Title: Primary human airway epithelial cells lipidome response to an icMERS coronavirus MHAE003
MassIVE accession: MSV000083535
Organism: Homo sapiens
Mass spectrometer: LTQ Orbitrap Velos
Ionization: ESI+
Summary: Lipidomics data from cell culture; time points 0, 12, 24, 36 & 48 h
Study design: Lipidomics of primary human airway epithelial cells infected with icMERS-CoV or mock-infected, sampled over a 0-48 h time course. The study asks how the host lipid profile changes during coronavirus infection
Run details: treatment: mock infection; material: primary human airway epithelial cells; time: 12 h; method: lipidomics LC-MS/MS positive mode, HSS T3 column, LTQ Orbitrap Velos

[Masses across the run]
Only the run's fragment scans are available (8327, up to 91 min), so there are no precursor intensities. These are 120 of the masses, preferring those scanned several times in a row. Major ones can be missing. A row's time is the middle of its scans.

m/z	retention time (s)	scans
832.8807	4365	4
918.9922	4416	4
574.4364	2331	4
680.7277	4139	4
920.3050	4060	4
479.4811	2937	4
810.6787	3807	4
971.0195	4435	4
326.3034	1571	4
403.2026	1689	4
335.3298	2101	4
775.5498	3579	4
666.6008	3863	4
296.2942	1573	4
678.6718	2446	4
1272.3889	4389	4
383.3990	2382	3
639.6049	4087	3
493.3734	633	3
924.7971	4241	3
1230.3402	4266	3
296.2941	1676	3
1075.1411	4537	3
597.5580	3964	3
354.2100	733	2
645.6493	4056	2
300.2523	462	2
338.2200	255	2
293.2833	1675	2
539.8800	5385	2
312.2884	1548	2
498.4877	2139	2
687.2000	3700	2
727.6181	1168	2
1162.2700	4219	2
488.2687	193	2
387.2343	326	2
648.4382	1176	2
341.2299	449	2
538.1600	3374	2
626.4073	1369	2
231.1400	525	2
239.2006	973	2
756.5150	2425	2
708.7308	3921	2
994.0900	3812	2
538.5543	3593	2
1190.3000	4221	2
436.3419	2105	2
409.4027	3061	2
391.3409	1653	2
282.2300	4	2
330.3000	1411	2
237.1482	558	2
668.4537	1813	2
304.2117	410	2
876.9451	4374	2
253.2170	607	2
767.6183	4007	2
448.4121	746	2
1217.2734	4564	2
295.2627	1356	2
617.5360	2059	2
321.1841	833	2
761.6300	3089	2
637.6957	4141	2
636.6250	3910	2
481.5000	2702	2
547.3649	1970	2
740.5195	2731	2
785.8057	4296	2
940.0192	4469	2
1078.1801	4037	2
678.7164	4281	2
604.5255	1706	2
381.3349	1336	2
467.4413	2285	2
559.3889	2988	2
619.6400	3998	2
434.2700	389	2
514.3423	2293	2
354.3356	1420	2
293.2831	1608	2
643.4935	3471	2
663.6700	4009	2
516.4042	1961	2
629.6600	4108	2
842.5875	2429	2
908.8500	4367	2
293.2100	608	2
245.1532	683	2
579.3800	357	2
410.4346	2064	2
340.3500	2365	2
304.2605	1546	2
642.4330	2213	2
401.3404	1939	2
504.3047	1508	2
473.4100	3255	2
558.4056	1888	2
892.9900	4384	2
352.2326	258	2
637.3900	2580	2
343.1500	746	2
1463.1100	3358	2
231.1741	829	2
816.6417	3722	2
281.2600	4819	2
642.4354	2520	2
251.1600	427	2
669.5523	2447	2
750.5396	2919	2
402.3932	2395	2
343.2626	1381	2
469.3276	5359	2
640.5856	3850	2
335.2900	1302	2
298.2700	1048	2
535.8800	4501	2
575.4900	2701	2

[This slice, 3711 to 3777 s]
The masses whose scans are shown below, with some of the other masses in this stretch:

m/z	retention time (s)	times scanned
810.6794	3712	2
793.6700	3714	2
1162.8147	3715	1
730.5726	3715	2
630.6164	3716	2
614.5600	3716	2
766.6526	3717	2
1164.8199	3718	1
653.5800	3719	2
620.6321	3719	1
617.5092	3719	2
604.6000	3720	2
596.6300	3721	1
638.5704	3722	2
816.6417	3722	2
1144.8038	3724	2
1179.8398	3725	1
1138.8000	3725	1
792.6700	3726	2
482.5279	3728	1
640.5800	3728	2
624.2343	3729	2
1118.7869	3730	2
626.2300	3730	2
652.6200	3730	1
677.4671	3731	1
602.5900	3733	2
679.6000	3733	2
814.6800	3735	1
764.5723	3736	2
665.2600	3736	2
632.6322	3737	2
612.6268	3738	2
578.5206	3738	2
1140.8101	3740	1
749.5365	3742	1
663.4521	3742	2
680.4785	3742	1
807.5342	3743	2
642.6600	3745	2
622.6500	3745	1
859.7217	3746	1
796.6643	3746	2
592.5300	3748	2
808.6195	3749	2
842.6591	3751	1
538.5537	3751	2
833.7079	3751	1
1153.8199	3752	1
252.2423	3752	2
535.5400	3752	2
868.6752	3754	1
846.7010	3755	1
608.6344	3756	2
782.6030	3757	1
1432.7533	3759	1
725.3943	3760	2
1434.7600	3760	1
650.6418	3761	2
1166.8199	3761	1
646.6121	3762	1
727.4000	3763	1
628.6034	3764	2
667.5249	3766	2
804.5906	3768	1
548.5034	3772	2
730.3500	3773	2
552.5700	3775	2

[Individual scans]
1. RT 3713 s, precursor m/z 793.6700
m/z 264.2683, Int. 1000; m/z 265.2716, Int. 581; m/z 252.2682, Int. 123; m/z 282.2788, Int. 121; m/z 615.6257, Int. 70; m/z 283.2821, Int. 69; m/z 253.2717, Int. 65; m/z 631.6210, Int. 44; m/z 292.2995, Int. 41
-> Tentatively the lipid HexCer 42:2;O2 (C48H91NO8, [M+H-H2O]+). What was isolated is the M+1 isotope of that ion. (p = 0.52)

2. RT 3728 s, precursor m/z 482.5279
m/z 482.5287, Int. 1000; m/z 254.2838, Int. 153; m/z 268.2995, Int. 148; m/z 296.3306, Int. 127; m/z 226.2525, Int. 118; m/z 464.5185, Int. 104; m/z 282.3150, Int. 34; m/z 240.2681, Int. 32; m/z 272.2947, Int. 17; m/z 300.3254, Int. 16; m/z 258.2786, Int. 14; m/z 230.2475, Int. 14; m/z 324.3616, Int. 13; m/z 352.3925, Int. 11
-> Ion C32H68NO+, likely [M+H]+ of C32H67NO; structure open. (p = 0.95). Likely class: Organonitrogen compounds.
Structure candidates for C32H67NO [M+H]+, most likely first: CCCCCCCCCCCCCCCCCC[NH+]([O-])CCCCCCCCCCCCCC (in silico), p=0.07; N,N-dihexadecylhydroxylamine, CCCCCCCCCCCCCCCCN(O)CCCCCCCCCCCCCCCC, p=0.06; not listed, p=0.87
Peak formulas, by exact mass: 226.2525 C15H32N+; 230.2475 C14H32NO+; 240.2681 C16H34N+; 254.2838 C17H36N+; 258.2786 C16H36NO+; 268.2995 C18H38N+; 272.2947 C17H38NO+; 282.3150 C19H40N+; 296.3306 C20H42N+; 300.3254 C19H42NO+; 324.3616 C22H46N+; 352.3925 C24H50N+; 464.5185 C32H66N+; 482.5287 precursor

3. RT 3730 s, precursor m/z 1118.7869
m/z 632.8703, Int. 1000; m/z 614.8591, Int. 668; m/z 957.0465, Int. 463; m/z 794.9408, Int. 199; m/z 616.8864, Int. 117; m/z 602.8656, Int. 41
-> Ion formula C60H112NO17+; adduct and structure open. This scan alone may not settle the call. Much of the strong signal is not assigned to this ion.

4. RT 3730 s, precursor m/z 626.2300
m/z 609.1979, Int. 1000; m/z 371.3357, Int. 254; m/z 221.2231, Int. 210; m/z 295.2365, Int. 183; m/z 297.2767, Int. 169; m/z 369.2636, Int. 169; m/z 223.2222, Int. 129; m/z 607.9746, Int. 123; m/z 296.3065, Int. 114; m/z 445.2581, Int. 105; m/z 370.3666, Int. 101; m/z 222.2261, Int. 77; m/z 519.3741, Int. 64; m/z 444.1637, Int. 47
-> Likely siloxane background ion. This scan alone may not settle the call. (p = 0.93)

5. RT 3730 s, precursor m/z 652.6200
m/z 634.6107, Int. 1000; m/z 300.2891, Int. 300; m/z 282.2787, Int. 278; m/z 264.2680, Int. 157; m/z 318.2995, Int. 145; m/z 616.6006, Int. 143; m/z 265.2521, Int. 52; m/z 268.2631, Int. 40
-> Tentatively the lipid Cer 41:1;O3 (C41H81NO4, [M+H]+). (p = 0.54).
Peak formulas, by exact mass: 264.2680 C18H34N+; 265.2521 C18H33O+; 268.2631 C17H34NO+; 282.2787 C18H36NO+; 300.2891 C18H38NO2+; 318.2995 C18H40NO3+; 616.6006 C41H78NO2+; 634.6107 C41H80NO3+

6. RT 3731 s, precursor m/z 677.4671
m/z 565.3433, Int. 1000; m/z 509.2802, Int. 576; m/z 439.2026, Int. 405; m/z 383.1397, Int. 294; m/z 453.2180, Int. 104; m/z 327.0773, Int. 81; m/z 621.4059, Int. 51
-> Tentative composition C43H66O4P+. (p = 0.52).
Peak formulas, by exact mass: 327.0773 C18H16O4P+; 383.1397 C22H24O4P+; 439.2026 C26H32O4P+; 453.2180 C27H34O4P+; 509.2802 C31H42O4P+; 565.3433 C35H50O4P+; 621.4059 C39H58O4P+

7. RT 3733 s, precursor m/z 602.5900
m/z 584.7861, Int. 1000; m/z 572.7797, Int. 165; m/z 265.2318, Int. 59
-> Likely inorganic or metal-containing ion. (p = 0.65)

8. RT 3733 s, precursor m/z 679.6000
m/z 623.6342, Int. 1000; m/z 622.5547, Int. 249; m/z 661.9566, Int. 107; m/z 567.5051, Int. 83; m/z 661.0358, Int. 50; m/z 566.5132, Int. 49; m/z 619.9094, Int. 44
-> Likely inorganic or metal-containing ion. (p = 0.65)

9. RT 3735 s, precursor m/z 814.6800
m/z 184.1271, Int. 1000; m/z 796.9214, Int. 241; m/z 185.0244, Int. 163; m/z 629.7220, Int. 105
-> Tentative composition C46H93N3O6P+. This scan alone may not settle the call. Much of the strong signal is not assigned to this ion.

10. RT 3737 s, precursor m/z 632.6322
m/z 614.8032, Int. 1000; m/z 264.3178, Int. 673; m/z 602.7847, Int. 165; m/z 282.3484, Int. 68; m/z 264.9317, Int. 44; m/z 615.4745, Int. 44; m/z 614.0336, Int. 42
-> Ion formula C42H82NO2+; adduct and structure open. This scan alone may not settle the call. Much of the strong signal is not assigned to this ion.

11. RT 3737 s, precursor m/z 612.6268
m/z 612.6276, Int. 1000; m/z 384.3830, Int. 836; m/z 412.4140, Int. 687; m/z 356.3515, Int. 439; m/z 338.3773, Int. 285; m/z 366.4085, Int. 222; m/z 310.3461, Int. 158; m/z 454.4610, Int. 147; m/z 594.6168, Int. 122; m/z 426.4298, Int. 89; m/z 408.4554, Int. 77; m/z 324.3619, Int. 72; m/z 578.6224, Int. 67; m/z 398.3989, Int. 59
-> Tentative composition C39H82NO3+. (p = 0.77).
Peak formulas, by exact mass: 310.3461 C21H44N+; 324.3619 C22H46N+; 338.3773 C23H48N+; 356.3515 C22H46NO2+; 366.4085 C25H52N+; 384.3830 C24H50NO2+; 398.3989 C25H52NO2+; 408.4554 C28H58N+; 412.4140 C26H54NO2+; 426.4298 C27H56NO2+; 454.4610 C29H60NO2+; 594.6168 C39H80NO2+; 612.6276 precursor

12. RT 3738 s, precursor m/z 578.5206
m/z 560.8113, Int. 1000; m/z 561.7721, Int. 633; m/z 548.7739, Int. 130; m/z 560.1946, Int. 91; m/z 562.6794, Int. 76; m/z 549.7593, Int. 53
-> Likely inorganic or metal-containing ion. (p = 0.65)

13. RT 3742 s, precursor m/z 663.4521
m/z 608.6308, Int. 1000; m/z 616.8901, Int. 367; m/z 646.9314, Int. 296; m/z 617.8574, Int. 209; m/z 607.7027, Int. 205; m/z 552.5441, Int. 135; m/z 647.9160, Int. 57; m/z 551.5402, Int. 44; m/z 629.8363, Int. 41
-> Ion formula C42H64O4P+; adduct and structure open. This scan alone may not settle the call. Much of the strong signal is not assigned to this ion.

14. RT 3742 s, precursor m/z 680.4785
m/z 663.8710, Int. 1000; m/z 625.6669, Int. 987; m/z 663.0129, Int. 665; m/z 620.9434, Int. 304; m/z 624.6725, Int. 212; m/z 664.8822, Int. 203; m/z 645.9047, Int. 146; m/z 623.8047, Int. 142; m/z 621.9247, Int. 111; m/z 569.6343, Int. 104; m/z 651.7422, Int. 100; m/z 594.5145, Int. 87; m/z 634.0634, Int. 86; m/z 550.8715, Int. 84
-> Ion formula C42H67NO4P+; adduct and structure open. Another ion of the same compound would help confirm this. Much of the strong signal is not assigned to this ion.

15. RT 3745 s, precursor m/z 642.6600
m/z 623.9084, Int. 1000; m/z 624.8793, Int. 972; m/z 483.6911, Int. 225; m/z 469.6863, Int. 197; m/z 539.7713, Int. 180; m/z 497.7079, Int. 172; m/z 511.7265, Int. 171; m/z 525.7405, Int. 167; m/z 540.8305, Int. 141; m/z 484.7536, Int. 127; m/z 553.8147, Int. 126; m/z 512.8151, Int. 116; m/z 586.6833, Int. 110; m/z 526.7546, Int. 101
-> Likely inorganic or metal-containing ion. (p = 0.65)

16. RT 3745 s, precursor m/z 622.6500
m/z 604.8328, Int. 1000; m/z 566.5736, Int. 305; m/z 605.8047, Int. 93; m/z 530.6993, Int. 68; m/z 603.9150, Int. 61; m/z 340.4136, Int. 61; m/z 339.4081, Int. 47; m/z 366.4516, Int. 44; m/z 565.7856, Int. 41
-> Likely inorganic or metal-containing ion. This scan alone may not settle the call. (p = 0.72)

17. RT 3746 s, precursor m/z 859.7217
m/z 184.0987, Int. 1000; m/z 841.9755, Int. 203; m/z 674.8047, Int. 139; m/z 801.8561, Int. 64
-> Probably SM 44:1;O3, C49H99N2O7P, as [M+H]+. This scan alone may not settle the call. (p = 0.76).
Peak formulas, by exact mass: 184.0987 C12H12N2+•

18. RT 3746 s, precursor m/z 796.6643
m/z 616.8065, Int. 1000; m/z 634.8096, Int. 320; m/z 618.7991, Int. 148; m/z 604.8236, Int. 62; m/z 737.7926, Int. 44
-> Ion formula C47H90NO8+; adduct and structure open. This scan alone may not settle the call. Much of the strong signal is not assigned to this ion.

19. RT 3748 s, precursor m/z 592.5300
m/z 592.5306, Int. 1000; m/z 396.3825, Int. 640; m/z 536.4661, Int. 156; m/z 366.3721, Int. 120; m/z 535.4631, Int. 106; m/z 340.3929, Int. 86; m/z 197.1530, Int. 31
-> Tentative composition C37H70NO4+. (p = 0.51).
Peak formulas, by exact mass: 197.1530 C12H21O2+; 340.3929 C23H50N+; 366.3721 C24H48NO+; 396.3825 C25H50NO2+; 536.4661 C33H62NO4+; 592.5306 precursor

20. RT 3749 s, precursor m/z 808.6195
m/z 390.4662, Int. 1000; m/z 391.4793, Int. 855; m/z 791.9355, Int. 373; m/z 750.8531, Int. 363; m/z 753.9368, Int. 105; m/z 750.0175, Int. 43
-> Tentative composition C47H87NO7P+. This scan alone may not settle the call. Much of the strong signal is not assigned to this ion.

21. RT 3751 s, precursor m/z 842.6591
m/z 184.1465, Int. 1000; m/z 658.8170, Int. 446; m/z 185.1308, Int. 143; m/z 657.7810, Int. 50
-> Tentative composition C48H93NO8P+. (p = 0.51)

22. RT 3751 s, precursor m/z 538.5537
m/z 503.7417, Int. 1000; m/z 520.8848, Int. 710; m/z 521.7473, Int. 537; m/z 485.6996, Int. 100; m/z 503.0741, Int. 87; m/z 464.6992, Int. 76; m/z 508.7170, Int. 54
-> Likely inorganic or metal-containing ion. (p = 0.65)

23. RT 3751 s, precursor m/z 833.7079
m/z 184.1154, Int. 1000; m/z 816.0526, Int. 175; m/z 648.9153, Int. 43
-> Tentative composition C47H98N2O7P+. This scan alone may not settle the call. Much of the strong signal is not assigned to this ion.

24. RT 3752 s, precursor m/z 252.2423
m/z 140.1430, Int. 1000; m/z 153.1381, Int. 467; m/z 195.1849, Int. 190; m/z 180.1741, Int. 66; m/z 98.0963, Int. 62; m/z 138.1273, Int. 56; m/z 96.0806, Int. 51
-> Ion C15H30N3+, likely [M+H]+ of C15H29N3; structure open. (p = 0.98).
Peak formulas, by exact mass: 96.0806 C6H10N+; 98.0963 C6H12N+; 138.1273 C9H16N+; 140.1430 C9H18N+; 153.1381 C9H17N2+; 180.1741 C12H22N+; 195.1849 C12H23N2+

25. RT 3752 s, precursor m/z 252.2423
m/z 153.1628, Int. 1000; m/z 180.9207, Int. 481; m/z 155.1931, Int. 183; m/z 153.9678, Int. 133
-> Ion C15H30N3+, likely [M+H]+ of C15H29N3; structure open. This scan alone may not settle the call. (p = 0.91).
Peak formulas, by exact mass: 153.1628 C11H21+

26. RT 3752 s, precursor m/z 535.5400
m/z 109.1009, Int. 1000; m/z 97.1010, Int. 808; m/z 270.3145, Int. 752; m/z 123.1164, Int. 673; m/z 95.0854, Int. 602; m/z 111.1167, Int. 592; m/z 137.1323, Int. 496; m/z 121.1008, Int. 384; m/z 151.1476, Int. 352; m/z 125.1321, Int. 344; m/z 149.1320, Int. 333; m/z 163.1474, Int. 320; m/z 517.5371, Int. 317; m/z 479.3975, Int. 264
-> Fragments with one fitting formula: 163.1474 C12H19+, 151.1476 C11H19+, 149.1320 C11H17+, 137.1323 C10H17+, 125.1321 C9H17+, 123.1164 C9H15+, 121.1008 C9H13+, 111.1167 C8H15+, 109.1009 C8H13+, 97.1010 C7H13+, 95.0854 C7H11+.

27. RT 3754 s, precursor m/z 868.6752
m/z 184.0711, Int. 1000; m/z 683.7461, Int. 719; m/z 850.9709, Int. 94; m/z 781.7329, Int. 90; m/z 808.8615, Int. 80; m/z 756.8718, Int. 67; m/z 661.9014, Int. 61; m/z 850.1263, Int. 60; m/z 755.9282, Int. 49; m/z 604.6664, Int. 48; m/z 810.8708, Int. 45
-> Tentative composition C50H95NO8P+.

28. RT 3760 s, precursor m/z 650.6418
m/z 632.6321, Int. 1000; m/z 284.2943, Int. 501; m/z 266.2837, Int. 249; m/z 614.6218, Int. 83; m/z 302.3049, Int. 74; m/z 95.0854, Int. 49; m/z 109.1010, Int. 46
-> Ion C42H84NO3+, likely [M+H]+ of C42H83NO3; structure open. (p = 1.00).
Peak formulas, by exact mass: 95.0854 C7H11+; 109.1010 C8H13+; 266.2837 C18H36N+; 284.2943 C18H38NO+; 302.3049 C18H40NO2+; 614.6218 C42H80NO+; 632.6321 C42H82NO2+

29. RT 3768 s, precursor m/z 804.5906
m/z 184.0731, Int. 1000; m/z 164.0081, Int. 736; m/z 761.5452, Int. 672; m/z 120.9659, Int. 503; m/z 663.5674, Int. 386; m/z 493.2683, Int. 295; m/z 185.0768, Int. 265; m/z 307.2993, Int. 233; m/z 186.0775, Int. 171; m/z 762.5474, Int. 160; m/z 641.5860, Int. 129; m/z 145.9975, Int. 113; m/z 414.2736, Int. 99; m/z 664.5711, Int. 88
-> Tentative composition C45H84NNaO7P+. This scan alone may not settle the call. (p = 0.64).
Peak formulas, by exact mass: 145.9975 C2H6NNaO3P+; 164.0081 C2H8NNaO4P+; 307.2993 C21H39O+; 493.2683 C25H43NaO6P+; 761.5452 C43H79NaO7P+

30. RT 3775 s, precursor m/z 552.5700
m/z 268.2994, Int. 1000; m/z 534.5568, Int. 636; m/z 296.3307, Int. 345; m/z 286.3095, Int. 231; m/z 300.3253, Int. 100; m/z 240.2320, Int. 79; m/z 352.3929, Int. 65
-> Ion C36H74NO2+, likely [M+H]+ of C36H73NO2; structure open. (p = 0.83).
Peak formulas, by exact mass: 240.2320 C15H30NO+; 268.2994 C18H38N+; 286.3095 C18H40NO+; 296.3307 C20H42N+; 300.3253 C19H42NO+; 352.3929 C24H50N+; 534.5568 C36H72NO+

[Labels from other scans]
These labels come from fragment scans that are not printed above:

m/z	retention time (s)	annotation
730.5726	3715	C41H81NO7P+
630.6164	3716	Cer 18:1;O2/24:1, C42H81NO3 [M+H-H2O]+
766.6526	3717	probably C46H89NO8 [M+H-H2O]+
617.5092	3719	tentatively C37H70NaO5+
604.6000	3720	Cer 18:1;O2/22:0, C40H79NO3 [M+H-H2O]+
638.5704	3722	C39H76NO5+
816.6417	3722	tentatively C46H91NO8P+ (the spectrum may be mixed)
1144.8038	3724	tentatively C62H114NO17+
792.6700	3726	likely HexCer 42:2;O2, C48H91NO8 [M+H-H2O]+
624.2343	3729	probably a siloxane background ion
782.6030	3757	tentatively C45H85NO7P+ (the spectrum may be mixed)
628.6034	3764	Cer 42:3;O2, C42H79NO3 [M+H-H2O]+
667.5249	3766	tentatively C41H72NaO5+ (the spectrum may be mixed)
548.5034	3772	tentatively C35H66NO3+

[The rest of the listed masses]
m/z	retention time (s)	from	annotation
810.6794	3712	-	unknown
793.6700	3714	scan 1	perhaps an isotope peak of C48H90NO7+
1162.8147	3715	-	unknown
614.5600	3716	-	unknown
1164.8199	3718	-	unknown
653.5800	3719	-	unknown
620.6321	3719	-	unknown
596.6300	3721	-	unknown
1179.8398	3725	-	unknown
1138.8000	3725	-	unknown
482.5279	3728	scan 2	probably C32H67NO [M+H]+
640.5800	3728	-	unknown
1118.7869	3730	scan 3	probably C60H112NO17+ (the spectrum may be mixed)
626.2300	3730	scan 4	probably a siloxane background ion
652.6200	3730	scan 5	tentatively Cer 41:1;O3, C41H81NO4 [M+H]+
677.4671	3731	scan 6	tentatively C43H66O4P+
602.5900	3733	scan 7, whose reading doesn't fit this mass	unknown
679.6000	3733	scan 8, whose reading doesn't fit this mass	unknown
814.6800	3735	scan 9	tentatively C46H93N3O6P+ (the spectrum may be mixed)
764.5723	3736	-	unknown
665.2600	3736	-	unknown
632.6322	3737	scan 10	probably C42H82NO2+ (the spectrum may be mixed)
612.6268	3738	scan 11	tentatively C39H82NO3+
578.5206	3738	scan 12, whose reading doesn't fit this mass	unknown
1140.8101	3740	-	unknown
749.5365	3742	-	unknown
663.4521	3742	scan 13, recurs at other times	probably C42H64O4P+ (the spectrum may be mixed) (perhaps background, or a peak's tail)
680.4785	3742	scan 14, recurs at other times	probably C42H67NO4P+ (the spectrum may be mixed) (perhaps background, or a peak's tail)
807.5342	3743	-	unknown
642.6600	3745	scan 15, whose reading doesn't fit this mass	unknown
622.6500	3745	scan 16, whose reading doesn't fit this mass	unknown
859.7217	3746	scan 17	likely SM 44:1;O3, C49H99N2O7P [M+H]+
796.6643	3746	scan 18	probably C47H90NO8+ (the spectrum may be mixed)
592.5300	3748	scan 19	tentatively C37H70NO4+
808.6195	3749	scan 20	tentatively C47H87NO7P+ (the spectrum may be mixed)
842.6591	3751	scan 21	tentatively C48H93NO8P+
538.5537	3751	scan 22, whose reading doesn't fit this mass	unknown
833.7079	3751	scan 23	tentatively C47H98N2O7P+ (the spectrum may be mixed)
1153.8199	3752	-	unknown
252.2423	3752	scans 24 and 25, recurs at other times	probably C15H29N3 [M+H]+ (perhaps background, or a peak's tail)
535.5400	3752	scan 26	unknown
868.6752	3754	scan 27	tentatively C50H95NO8P+
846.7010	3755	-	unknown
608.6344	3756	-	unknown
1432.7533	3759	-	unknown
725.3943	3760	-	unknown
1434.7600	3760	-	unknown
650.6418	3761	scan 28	probably C42H83NO3 [M+H]+
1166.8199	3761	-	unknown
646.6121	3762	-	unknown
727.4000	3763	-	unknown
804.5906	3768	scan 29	tentatively C45H84NNaO7P+
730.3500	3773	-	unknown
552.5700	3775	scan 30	probably C36H73NO2 [M+H]+